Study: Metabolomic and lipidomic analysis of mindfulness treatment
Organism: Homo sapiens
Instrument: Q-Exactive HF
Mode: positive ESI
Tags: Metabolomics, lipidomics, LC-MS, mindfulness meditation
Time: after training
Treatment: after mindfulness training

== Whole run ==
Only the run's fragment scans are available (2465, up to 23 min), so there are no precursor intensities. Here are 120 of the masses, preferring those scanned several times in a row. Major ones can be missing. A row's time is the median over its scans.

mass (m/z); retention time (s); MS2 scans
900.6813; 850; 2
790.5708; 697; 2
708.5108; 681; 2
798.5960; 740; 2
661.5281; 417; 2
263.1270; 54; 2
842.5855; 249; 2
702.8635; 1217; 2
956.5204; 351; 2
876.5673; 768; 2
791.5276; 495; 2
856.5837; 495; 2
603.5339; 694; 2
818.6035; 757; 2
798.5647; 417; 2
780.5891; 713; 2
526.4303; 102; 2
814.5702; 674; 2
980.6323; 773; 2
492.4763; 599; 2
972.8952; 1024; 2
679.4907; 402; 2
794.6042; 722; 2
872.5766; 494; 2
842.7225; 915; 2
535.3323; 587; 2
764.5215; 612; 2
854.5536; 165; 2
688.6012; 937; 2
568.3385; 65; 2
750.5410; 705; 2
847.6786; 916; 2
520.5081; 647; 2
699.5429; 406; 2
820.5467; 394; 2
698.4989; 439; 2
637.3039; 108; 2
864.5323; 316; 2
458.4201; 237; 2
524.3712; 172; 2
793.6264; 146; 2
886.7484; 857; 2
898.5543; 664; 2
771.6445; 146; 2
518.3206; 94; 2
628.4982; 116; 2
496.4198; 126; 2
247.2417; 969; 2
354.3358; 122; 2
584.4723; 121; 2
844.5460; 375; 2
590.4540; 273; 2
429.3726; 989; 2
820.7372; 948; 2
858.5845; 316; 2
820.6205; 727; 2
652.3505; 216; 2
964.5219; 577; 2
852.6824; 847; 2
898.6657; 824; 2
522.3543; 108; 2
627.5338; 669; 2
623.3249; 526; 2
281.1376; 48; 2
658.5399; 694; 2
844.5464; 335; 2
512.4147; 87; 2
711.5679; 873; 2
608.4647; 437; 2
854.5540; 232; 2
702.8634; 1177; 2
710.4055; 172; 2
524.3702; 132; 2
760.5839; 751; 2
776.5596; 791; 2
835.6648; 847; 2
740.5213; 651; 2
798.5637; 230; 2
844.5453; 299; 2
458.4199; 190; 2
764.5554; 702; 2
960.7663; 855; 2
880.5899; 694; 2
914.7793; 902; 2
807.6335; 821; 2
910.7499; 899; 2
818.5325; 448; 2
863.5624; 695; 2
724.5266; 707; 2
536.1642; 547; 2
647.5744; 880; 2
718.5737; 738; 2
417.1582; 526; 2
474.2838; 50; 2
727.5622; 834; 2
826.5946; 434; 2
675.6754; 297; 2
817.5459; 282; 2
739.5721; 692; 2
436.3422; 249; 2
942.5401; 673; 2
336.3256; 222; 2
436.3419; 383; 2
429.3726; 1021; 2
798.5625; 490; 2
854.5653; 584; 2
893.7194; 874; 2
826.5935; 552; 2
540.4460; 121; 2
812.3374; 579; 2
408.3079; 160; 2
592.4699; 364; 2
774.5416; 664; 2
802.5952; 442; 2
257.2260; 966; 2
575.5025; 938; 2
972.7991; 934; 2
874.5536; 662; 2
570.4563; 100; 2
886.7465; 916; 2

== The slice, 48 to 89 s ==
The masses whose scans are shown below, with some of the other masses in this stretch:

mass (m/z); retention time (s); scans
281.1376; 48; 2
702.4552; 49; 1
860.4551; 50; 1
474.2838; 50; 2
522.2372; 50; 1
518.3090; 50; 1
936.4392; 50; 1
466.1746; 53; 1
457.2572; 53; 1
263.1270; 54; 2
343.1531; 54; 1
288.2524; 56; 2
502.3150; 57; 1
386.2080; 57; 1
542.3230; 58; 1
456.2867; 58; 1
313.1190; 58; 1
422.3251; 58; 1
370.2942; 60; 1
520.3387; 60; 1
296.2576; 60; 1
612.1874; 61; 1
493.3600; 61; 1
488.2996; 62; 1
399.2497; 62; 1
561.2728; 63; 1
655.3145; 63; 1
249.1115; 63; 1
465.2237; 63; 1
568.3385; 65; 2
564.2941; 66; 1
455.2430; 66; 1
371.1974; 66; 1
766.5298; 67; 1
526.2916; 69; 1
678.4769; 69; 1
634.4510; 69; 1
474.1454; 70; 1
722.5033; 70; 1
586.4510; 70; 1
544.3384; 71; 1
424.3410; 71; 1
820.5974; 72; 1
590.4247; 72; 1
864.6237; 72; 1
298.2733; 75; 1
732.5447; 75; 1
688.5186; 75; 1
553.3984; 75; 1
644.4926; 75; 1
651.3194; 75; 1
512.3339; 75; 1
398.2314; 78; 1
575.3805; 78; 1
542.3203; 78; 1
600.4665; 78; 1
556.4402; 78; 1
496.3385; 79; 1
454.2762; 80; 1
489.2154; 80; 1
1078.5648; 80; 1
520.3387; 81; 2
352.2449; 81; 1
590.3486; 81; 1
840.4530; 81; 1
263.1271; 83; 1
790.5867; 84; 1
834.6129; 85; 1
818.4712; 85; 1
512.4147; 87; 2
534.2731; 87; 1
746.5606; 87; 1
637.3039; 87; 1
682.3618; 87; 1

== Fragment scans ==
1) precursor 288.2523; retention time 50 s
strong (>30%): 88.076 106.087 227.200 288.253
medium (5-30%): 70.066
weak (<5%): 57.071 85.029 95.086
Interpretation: Putatively Lauryl diethanolamide (C16H33NO3, [M+H]+): C(O)CN(CCO)C(=O)CCCCCCCCCCC The spectrum does not place double bonds or branches. Compound class: Lipids and lipid-like molecules > Fatty Acyls.
Peak assignments: 70.066: C4H8N+; 88.076: C4H10NO+; 95.086: C7H11+; 106.087: C4H12NO2+; 227.200: C14H27O2+ loss of C2H7NO; 288.253: C16H34NO3+ precursor

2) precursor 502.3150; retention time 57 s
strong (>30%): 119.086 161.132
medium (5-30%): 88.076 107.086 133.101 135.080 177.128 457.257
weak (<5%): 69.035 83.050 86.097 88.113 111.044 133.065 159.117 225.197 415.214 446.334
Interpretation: Ion formula C29H44NO6+; adduct and structure open.
Peak assignments: 107.086: C8H11+; 119.086: C9H11+; 133.101: C10H13+; 135.080: C9H11O+; 159.117: C12H15+; 161.132: C12H17+; 177.128: C12H17O+

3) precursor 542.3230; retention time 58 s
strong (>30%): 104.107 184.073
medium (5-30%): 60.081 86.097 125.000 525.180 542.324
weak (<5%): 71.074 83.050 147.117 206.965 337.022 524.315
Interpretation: Lipid: LPC 20:5 (C28H48NO7P, [M+H]+).
Peak assignments: 60.081: C3H10N+; 86.097: C5H12N+; 104.107: C5H14NO+; 125.000: C2H6O4P+; 184.073: C5H15NO4P+; 524.315: C28H47NO6P+ loss of H2O; 542.324: C28H49NO7P+ precursor

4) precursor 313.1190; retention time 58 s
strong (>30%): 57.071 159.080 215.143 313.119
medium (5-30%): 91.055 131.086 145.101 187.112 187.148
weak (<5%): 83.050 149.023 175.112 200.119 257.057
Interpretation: Mass differences fit H3PO4 to 215.143. Ranked ion formulas (unconfirmed): C15H22O5P+ 0.55. If right, neutral C15H21O5P, [M+H]+. Under C15H22O5P+: assigned product ions: 215.143 C15H19O+, 187.112 C13H15O+, 159.080 C11H11O+, 145.101 C11H13+, 131.086 C10H11+, 91.055 C7H7+, 57.071 C4H9+.

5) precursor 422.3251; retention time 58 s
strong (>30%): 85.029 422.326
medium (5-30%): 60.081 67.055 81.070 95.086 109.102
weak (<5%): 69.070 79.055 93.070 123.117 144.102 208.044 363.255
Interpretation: [M+H]+ of CAR 18:3, C25H43NO4 (rule-based lipid annotation).
Peak assignments: 60.081: C3H10N+; 67.055: C5H7+; 81.070: C6H9+; 85.029: C4H5O2+; 95.086: C7H11+; 109.102: C8H13+; 123.117: C9H15+; 144.102: C7H14NO2+; 422.326: C25H44NO4+ precursor

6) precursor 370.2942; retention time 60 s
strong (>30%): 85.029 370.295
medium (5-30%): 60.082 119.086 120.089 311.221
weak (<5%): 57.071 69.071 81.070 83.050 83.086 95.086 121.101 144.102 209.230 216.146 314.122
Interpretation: Lipid: CAR 14:1 (C21H39NO4, [M+H]+).
Peak assignments: 60.082: C3H10N+; 85.029: C4H5O2+; 119.086: C9H11+; 370.295: C21H40NO4+ precursor

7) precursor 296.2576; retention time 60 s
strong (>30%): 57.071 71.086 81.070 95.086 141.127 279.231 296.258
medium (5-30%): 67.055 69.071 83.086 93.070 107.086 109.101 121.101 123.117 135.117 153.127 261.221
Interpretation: Ion formula C18H34NO2+; adduct and structure open.
Peak assignments: 57.071: C4H9+; 67.055: C5H7+; 69.071: C5H9+; 71.086: C5H11+; 81.070: C6H9+; 83.086: C6H11+; 93.070: C7H9+; 95.086: C7H11+; 107.086: C8H11+; 109.101: C8H13+; 121.101: C9H13+; 123.117: C9H15+; 135.117: C10H15+; 141.127: C9H17O+; 153.127: C10H17O+; 261.221: C18H29O+ loss of H2O + NH3; 279.231: C18H31O2+ loss of NH3; 296.258: C18H34NO2+ precursor

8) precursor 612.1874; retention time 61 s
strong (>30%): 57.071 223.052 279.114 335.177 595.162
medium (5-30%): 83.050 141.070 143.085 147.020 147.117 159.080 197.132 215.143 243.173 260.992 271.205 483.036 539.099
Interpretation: Mass differences fit NH3 to 595.162. Small ions: 147.117 C11H15+, 143.085 C11H11+, 141.070 C11H9+, 83.050 C5H7O+, 57.071 C4H9+.

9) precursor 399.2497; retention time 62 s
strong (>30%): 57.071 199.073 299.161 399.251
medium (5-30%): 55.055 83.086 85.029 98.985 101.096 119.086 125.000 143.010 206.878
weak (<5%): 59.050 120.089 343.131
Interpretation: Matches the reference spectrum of Tri(butoxyethyl)phosphate. Formula C18H39O7P, ion [M+H]+, structure CCCCOCCOP(=O)(OCCOCCCC)OCCOCCCC. Class: Organic acids and derivatives / Organic phosphoric acids and derivatives.
Peak assignments: 55.055: C4H7+; 57.071: C4H9+; 59.050: C3H7O+; 83.086: C6H11+; 98.985: H4O4P+; 101.096: C6H13O+; 125.000: C2H6O4P+; 143.010: C2H8O5P+; 199.073: C6H16O5P+; 299.161: C12H28O6P+; 399.251: C18H40O7P+ precursor

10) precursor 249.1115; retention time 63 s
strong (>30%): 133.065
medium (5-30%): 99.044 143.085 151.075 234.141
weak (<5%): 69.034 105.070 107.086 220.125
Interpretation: Ion formula C14H17O4+; adduct and structure open.
Peak assignments: 99.044: C5H7O2+; 107.086: C8H11+; 133.065: C9H9O+; 143.085: C11H11+; 151.075: C9H11O2+ loss of C5H6O2

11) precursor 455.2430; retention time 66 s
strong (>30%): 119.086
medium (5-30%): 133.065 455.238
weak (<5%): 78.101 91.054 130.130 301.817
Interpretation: Ranked ion formulas (unconfirmed): C27H35O6+ 0.53; C28H31N4O2+ 0.28. Under C27H35O6+: peaks explained: 133.065 C9H9O+, 119.086 C9H11+.

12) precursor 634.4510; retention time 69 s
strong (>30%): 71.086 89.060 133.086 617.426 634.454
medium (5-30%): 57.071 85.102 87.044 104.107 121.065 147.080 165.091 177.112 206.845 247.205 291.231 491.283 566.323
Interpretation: Ion formula C33H64NO10+; adduct and structure open.
Peak assignments: 57.071: C4H9+; 71.086: C5H11+; 85.102: C6H13+; 87.044: C4H7O2+; 89.060: C4H9O2+; 121.065: C8H9O+; 133.086: C6H13O3+; 147.080: C10H11O+; 165.091: C10H13O2+; 177.112: C8H17O4+; 617.426: C33H61O10+ loss of NH3; 634.454: C33H64NO10+ precursor

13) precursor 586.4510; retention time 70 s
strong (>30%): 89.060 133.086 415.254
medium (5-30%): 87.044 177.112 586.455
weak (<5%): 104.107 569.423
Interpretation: C29H64NO10+; most likely C29H60O10 as [M+NH4]+. No structure assigned. Likely class: Organooxygen compounds.
Chance of each structure for C29H60O10 [M+NH4]+: CCCCCCCCCCCOCCOCCOCCOCCOCCOCCOCCOCCOCCO: 17%; CCCCCCCCCC(C)OCCOCCOCCOCCOCCOCCOCCOCCOCCO (in silico): 5%; none of these: 78%
Peak assignments: 87.044: C4H7O2+; 89.060: C4H9O2+; 133.086: C6H13O3+; 415.254: C18H39O10+; 586.455: C29H64NO10+ precursor

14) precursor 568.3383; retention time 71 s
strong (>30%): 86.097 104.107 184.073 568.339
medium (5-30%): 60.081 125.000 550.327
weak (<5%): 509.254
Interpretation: Fragments are those of a lysophosphatidylcholine. Mass fits LPC 22:6, C30H50NO7P, as [M+H]+.
Peak assignments: 60.081: C3H10N+; 86.097: C5H12N+; 104.107: C5H14NO+; 125.000: C2H6O4P+; 184.073: C5H15NO4P+; 568.339: C30H51NO7P+ precursor

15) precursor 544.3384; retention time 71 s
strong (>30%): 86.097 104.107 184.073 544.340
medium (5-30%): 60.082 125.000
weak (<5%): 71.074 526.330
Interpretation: Fragments are those of a lysophosphatidylcholine. Mass fits LPC 20:4, C28H50NO7P, as [M+H]+. The chain is known only by its carbons and double bonds.
Peak assignments: 60.082: C3H10N+; 86.097: C5H12N+; 104.107: C5H14NO+; 125.000: C2H6O4P+; 184.073: C5H15NO4P+; 526.330: C28H49NO6P+ loss of H2O; 544.340: C28H51NO7P+ precursor

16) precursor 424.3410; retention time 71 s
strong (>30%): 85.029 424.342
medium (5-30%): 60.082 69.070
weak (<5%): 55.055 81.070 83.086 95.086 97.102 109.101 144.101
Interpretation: Ion formula C25H46NO4+; adduct and structure open. Likely class: Fatty Acyls.
Peak assignments: 60.082: C3H10N+; 69.070: C5H9+; 85.029: C4H5O2+; 144.101: C7H14NO2+; 424.342: C25H46NO4+ precursor

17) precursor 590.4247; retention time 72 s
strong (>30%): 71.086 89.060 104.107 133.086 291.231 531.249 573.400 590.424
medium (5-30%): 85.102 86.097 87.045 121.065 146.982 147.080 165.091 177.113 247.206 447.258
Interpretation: Mass differences fit NH3 to 573.400. Small ions: 121.065 C8H9O+, 104.107 C5H14NO+, 89.060 C4H9O2+, 87.045 C4H7O2+, 86.097 C5H12N+, 85.102 C6H13+, 71.086 C5H11+. Commonly read as 104.107 (choline), 89.060 (polyethylene glycol unit), 86.097 (leucine or isoleucine immonium), though other structures fit.

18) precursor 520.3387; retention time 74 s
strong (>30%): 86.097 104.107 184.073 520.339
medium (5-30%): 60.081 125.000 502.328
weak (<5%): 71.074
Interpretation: LPC 18:2, C26H50NO7P, [M+H]+; lysophosphatidylcholine by its class-specific fragments.
Peak assignments: 60.081: C3H10N+; 86.097: C5H12N+; 104.107: C5H14NO+; 125.000: C2H6O4P+; 184.073: C5H15NO4P+; 520.339: C26H51NO7P+ precursor

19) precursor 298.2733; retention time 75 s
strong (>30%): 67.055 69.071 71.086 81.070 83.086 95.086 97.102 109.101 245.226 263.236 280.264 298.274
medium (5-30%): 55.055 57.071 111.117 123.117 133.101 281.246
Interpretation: Ion formula C18H36NO2+; adduct and structure open.
Peak assignments: 55.055: C4H7+; 57.071: C4H9+; 67.055: C5H7+; 69.071: C5H9+; 71.086: C5H11+; 81.070: C6H9+; 83.086: C6H11+; 95.086: C7H11+; 97.102: C7H13+; 109.101: C8H13+; 111.117: C8H15+; 123.117: C9H15+; 133.101: C10H13+; 245.226: C18H29+ loss of 2 H2O + NH3; 280.264: C18H34NO+ loss of H2O; 298.274: C18H36NO2+ precursor

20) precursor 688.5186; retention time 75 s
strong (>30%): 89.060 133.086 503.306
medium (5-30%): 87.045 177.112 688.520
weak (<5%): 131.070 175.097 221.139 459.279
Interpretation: C34H74NO12+; most likely C34H70O12 as [M+NH4]+. No structure assigned. Likely class: Organooxygen compounds.
Chance of each structure for C34H70O12 [M+NH4]+: CCCCCCCCCCCCOCCOCCOCCOCCOCCOCCOCCOCCOCCOCCOCCO: 36%; CCCCCCCCCCC(C)OCCOCCOCCOCCOCCOCCOCCOCCOCCOCCOCCO (in silico): 4%; none of these: 60%
Peak assignments: 87.045: C4H7O2+; 89.060: C4H9O2+; 133.086: C6H13O3+; 177.112: C8H17O4+; 503.306: C22H47O12+; 688.520: C34H74NO12+ precursor

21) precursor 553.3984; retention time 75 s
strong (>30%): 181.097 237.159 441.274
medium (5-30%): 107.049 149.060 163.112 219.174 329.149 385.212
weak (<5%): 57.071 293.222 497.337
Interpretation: Antioxidant 1024, C34H52N2O4, [M+H]+, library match (level 2). SMILES O=C(CCc1cc(C(C)(C)C)c(O)c(C(C)(C)C)c1)NNC(=O)CCc1cc(C(C)(C)C)c(O)c(C(C)(C)C)c1.
Peak assignments: 107.049: C7H7O+ hydroxybenzyl; 149.060: C9H9O2+; 163.112: C11H15O+; 181.097: C9H13N2O2+; 219.174: C15H23O+ from *Cc1cc(C(C)(C)C)c(O)c(C(C)(C)C)c1; 237.159: C13H21N2O2+; 293.222: C17H29N2O2+ from *NNC(=O)CCc1cc(C(C)(C)C)c(O)c(C(C)(C)C)c1; 329.149: C18H21N2O4+; 385.212: C22H29N2O4+; 441.274: C26H37N2O4+; 497.337: C30H45N2O4+ loss of C4H8

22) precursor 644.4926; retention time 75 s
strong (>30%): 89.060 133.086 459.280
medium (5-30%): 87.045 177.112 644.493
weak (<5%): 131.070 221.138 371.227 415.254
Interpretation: C32H70NO11+; most likely C32H66O11 as [M+NH4]+. No structure assigned. Likely class: Organooxygen compounds.
Chance of each structure for C32H66O11 [M+NH4]+: CCCCCCCCCCCCOCCOCCOCCOCCOCCOCCOCCOCCOCCOCCO: 37%; CC(C)CC(C)CC(CC(C)C)OCCOCCOCCOCCOCCOCCOCCOCCOCCOCCO: 6%; CCCCCCCCCCC(C)OCCOCCOCCOCCOCCOCCOCCOCCOCCOCCO (in silico): 4%; none of these: 53%
Peak assignments: 87.045: C4H7O2+; 89.060: C4H9O2+; 133.086: C6H13O3+; 177.112: C8H17O4+; 459.280: C20H43O11+; 644.493: C32H70NO11+ precursor

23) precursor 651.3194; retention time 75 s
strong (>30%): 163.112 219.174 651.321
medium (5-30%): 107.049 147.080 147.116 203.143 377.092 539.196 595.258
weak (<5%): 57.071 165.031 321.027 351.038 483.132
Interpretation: Mass differences fit C4H8 to 595.258. Small ions: 107.049 C7H7O+.

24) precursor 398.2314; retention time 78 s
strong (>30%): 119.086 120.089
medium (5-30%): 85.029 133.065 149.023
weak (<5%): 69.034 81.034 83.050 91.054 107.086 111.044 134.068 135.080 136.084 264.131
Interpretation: Best ion formula, uncertain: C24H32NO4+.
Peak assignments: 85.029: C4H5O2+; 119.086: C9H11+; 133.065: C9H9O+; 135.080: C9H11O+; 149.023: C8H5O3+

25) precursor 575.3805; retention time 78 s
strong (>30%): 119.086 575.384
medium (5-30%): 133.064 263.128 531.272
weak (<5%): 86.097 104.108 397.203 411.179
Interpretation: Comes out with scan 21, and the two masses fit one molecule, C34H52N2O4, as [M+H]+ there and [M+Na]+ here. [M+Na]+ of C34H52N2O4, probably Antioxidant 1024, CC(C)(C)c1cc(CCC(=O)NNC(=O)CCc2cc(C(C)(C)C)c(O)c(C(C)(C)C)c2)cc(C(C)(C)C)c1O. Likely class: Benzene and substituted derivatives. Another ion of the same compound would help confirm this.
Peak assignments: 119.086: C9H11+; 133.064: C9H9O+; 263.128: C15H19O4+; 575.384: C34H52N2NaO4+ precursor

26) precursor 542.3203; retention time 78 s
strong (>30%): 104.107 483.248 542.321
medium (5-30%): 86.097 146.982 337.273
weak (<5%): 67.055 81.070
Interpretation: Comes out with scan 18, and together they fit one molecule, C26H50NO7P, as [M+H]+ there and [M+Na]+ here. That would make the ion C26H50NNaO7P+.
Peak assignments: 86.097: C5H12N+; 104.107: C5H14NO+; 146.982: C2H5NaO4P+; 483.248: C23H41NaO7P+ loss of C3H9N; 542.321: C26H50NNaO7P+ precursor

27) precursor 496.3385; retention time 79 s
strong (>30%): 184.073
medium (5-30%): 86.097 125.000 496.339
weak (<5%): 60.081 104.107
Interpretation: LPC 16:0, C24H50NO7P, [M+H]+; lysophosphatidylcholine by its class-specific fragments. Branching and the place of the chain on the backbone are not determined.
Peak assignments: 86.097: C5H12N+; 104.107: C5H14NO+; 125.000: C2H6O4P+; 184.073: C5H15NO4P+; 496.339: C24H51NO7P+ precursor

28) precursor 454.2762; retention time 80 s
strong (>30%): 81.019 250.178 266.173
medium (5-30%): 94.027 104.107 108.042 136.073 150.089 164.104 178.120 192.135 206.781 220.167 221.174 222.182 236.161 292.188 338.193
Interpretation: Best ion formula, uncertain: C22H41NNaO7+.
Peak assignments: 94.027: C3H5NNaO+; 104.107: C5H14NO+; 108.042: C4H7NNaO+; 136.073: C6H11NNaO+; 150.089: C7H13NNaO+; 178.120: C9H17NNaO+; 220.167: C12H23NNaO+; 221.174: C11H25O4+; 250.178: C13H25NNaO2+; 266.173: C13H25NNaO3+

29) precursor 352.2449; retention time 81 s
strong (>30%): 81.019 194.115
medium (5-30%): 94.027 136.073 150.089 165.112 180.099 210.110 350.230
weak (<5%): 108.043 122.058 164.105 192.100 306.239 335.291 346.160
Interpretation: C18H35NNaO4+; most likely C18H35NO4 as [M+Na]+. No structure assigned.
Chance of each structure for C18H35NO4 [M+Na]+: CCCCCCCCC1OOC(CCCCCCCC(N)=O)O1 (in silico): 19%; none of these: 81%
Peak assignments: 94.027: C3H5NNaO+; 122.058: C5H9NNaO+; 136.073: C6H11NNaO+; 150.089: C7H13NNaO+; 165.112: C7H17O4+; 180.099: C8H15NNaO2+; 194.115: C9H17NNaO2+; 210.110: C9H17NNaO3+

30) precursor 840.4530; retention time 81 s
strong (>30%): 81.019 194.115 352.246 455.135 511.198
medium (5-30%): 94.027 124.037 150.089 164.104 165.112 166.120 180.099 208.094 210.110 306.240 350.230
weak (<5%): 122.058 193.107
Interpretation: Best ion formula, uncertain: C47H62N5O9+.
Peak assignments: 164.104: C5H14N3O3+; 165.112: C7H17O4+; 166.120: C5H16N3O3+; 180.099: C5H14N3O4+; 193.107: C8H17O5+; 194.115: C6H16N3O4+; 208.094: C6H14N3O5+; 210.110: C6H16N3O5+; 306.240: C14H32N3O4+; 350.230: C15H32N3O6+; 352.246: C15H34N3O6+

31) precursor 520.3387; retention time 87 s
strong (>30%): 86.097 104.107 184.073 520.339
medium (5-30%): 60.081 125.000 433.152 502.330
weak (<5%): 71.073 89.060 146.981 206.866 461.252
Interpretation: C26H51NO7P+; most likely C26H50NO7P as [M+H]+. No structure assigned. Likely class: Glycerophospholipids.
Peak assignments: 60.081: C3H10N+; 86.097: C5H12N+; 104.107: C5H14NO+; 125.000: C2H6O4P+; 184.073: C5H15NO4P+; 502.330: C26H49NO6P+ loss of H2O; 520.339: C26H51NO7P+ precursor

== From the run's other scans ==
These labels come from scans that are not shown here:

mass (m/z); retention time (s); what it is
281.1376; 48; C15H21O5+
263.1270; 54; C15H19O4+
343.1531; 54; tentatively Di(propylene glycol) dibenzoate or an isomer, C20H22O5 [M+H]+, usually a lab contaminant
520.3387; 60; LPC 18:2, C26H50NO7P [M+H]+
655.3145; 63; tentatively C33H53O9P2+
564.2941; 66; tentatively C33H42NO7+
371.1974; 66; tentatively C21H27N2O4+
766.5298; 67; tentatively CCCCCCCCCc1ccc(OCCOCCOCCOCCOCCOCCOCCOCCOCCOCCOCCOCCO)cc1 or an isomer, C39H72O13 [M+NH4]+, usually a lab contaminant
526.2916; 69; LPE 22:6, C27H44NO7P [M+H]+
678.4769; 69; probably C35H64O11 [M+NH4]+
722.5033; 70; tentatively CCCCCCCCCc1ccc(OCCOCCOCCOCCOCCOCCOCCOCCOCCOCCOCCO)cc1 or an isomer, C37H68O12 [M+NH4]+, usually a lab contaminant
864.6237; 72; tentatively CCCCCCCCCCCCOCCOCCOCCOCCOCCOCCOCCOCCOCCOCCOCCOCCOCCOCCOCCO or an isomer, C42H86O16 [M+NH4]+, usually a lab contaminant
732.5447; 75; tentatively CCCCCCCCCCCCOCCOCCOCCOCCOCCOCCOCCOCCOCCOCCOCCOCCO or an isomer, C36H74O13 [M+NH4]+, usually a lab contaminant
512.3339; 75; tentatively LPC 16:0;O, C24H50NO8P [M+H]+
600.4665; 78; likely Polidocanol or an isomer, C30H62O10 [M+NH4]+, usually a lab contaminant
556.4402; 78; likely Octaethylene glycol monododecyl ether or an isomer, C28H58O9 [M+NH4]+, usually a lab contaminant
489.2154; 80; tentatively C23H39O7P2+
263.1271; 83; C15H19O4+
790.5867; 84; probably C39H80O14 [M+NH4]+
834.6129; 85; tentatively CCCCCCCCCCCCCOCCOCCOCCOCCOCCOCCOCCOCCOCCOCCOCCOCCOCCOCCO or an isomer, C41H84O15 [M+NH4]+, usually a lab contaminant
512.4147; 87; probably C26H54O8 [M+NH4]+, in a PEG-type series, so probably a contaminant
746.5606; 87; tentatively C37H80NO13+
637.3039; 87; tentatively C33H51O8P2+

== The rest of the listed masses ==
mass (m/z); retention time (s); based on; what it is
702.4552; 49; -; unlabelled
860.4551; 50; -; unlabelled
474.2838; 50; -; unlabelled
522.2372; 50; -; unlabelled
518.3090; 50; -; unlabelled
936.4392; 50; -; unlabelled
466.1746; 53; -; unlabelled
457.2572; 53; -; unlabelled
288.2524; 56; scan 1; putatively Lauryl diethanolamide or an isomer, C16H33NO3 [M+H]+, usually a lab contaminant
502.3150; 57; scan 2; C29H44NO6+
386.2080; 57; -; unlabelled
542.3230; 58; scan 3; LPC 20:5, C28H48NO7P [M+H]+
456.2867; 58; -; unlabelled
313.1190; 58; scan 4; unlabelled
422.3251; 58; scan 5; CAR 18:3, C25H43NO4 [M+H]+
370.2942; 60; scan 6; CAR 14:1, C21H39NO4 [M+H]+
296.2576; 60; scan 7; C18H34NO2+
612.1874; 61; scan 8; unlabelled
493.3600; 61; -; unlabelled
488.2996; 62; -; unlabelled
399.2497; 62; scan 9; putatively Tri(butoxyethyl)phosphate, C18H39O7P [M+H]+, usually a lab contaminant
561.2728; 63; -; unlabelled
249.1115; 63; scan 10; C14H17O4+
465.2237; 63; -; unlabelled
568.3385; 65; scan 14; LPC 22:6, C30H50NO7P [M+H]+
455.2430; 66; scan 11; unlabelled
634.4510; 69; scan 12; C33H64NO10+
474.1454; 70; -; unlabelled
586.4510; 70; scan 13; probably C29H60O10 [M+NH4]+
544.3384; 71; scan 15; LPC 20:4, C28H50NO7P [M+H]+
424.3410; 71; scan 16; C25H46NO4+
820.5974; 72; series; probably an ethoxylated polymer, in a series with steps of C2H4O
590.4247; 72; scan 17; unlabelled
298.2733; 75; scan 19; C18H36NO2+
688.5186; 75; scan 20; probably C34H70O12 [M+NH4]+, in a PEG-type series, so probably a contaminant
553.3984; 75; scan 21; putatively Antioxidant 1024, C34H52N2O4 [M+H]+, usually a lab contaminant
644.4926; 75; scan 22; probably C32H66O11 [M+NH4]+, in a PEG-type series, so probably a contaminant
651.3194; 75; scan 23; unlabelled
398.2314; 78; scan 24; tentatively C24H32NO4+
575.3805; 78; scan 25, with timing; probably [M+Na]+ of the molecule that gives 553.3984 (putatively Antioxidant 1024), usually a lab contaminant
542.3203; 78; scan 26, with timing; probably [M+Na]+ of the molecule that gives 520.3387 (LPC 18:2)
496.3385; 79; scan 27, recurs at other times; LPC 16:0, C24H50NO7P [M+H]+ (perhaps background, or a peak's tail)
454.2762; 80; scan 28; tentatively C22H41NNaO7+
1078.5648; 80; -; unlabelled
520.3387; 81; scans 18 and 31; LPC 18:2, C26H50NO7P [M+H]+
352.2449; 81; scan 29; probably C18H35NO4 [M+Na]+
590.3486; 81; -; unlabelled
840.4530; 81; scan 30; tentatively C47H62N5O9+
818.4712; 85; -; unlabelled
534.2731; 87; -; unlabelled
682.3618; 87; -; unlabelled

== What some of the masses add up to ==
- At 75 s, 2 masses probably come from one molecule, putatively Antioxidant 1024 (C34H52N2O4), usually a lab contaminant: 553.3984 [M+H]+ and 575.3805 [M+Na]+.
- At 81 s, 2 masses probably come from one molecule, LPC 18:2 (C26H50NO7P): 520.3387 [M+H]+ and 542.3203 [M+Na]+.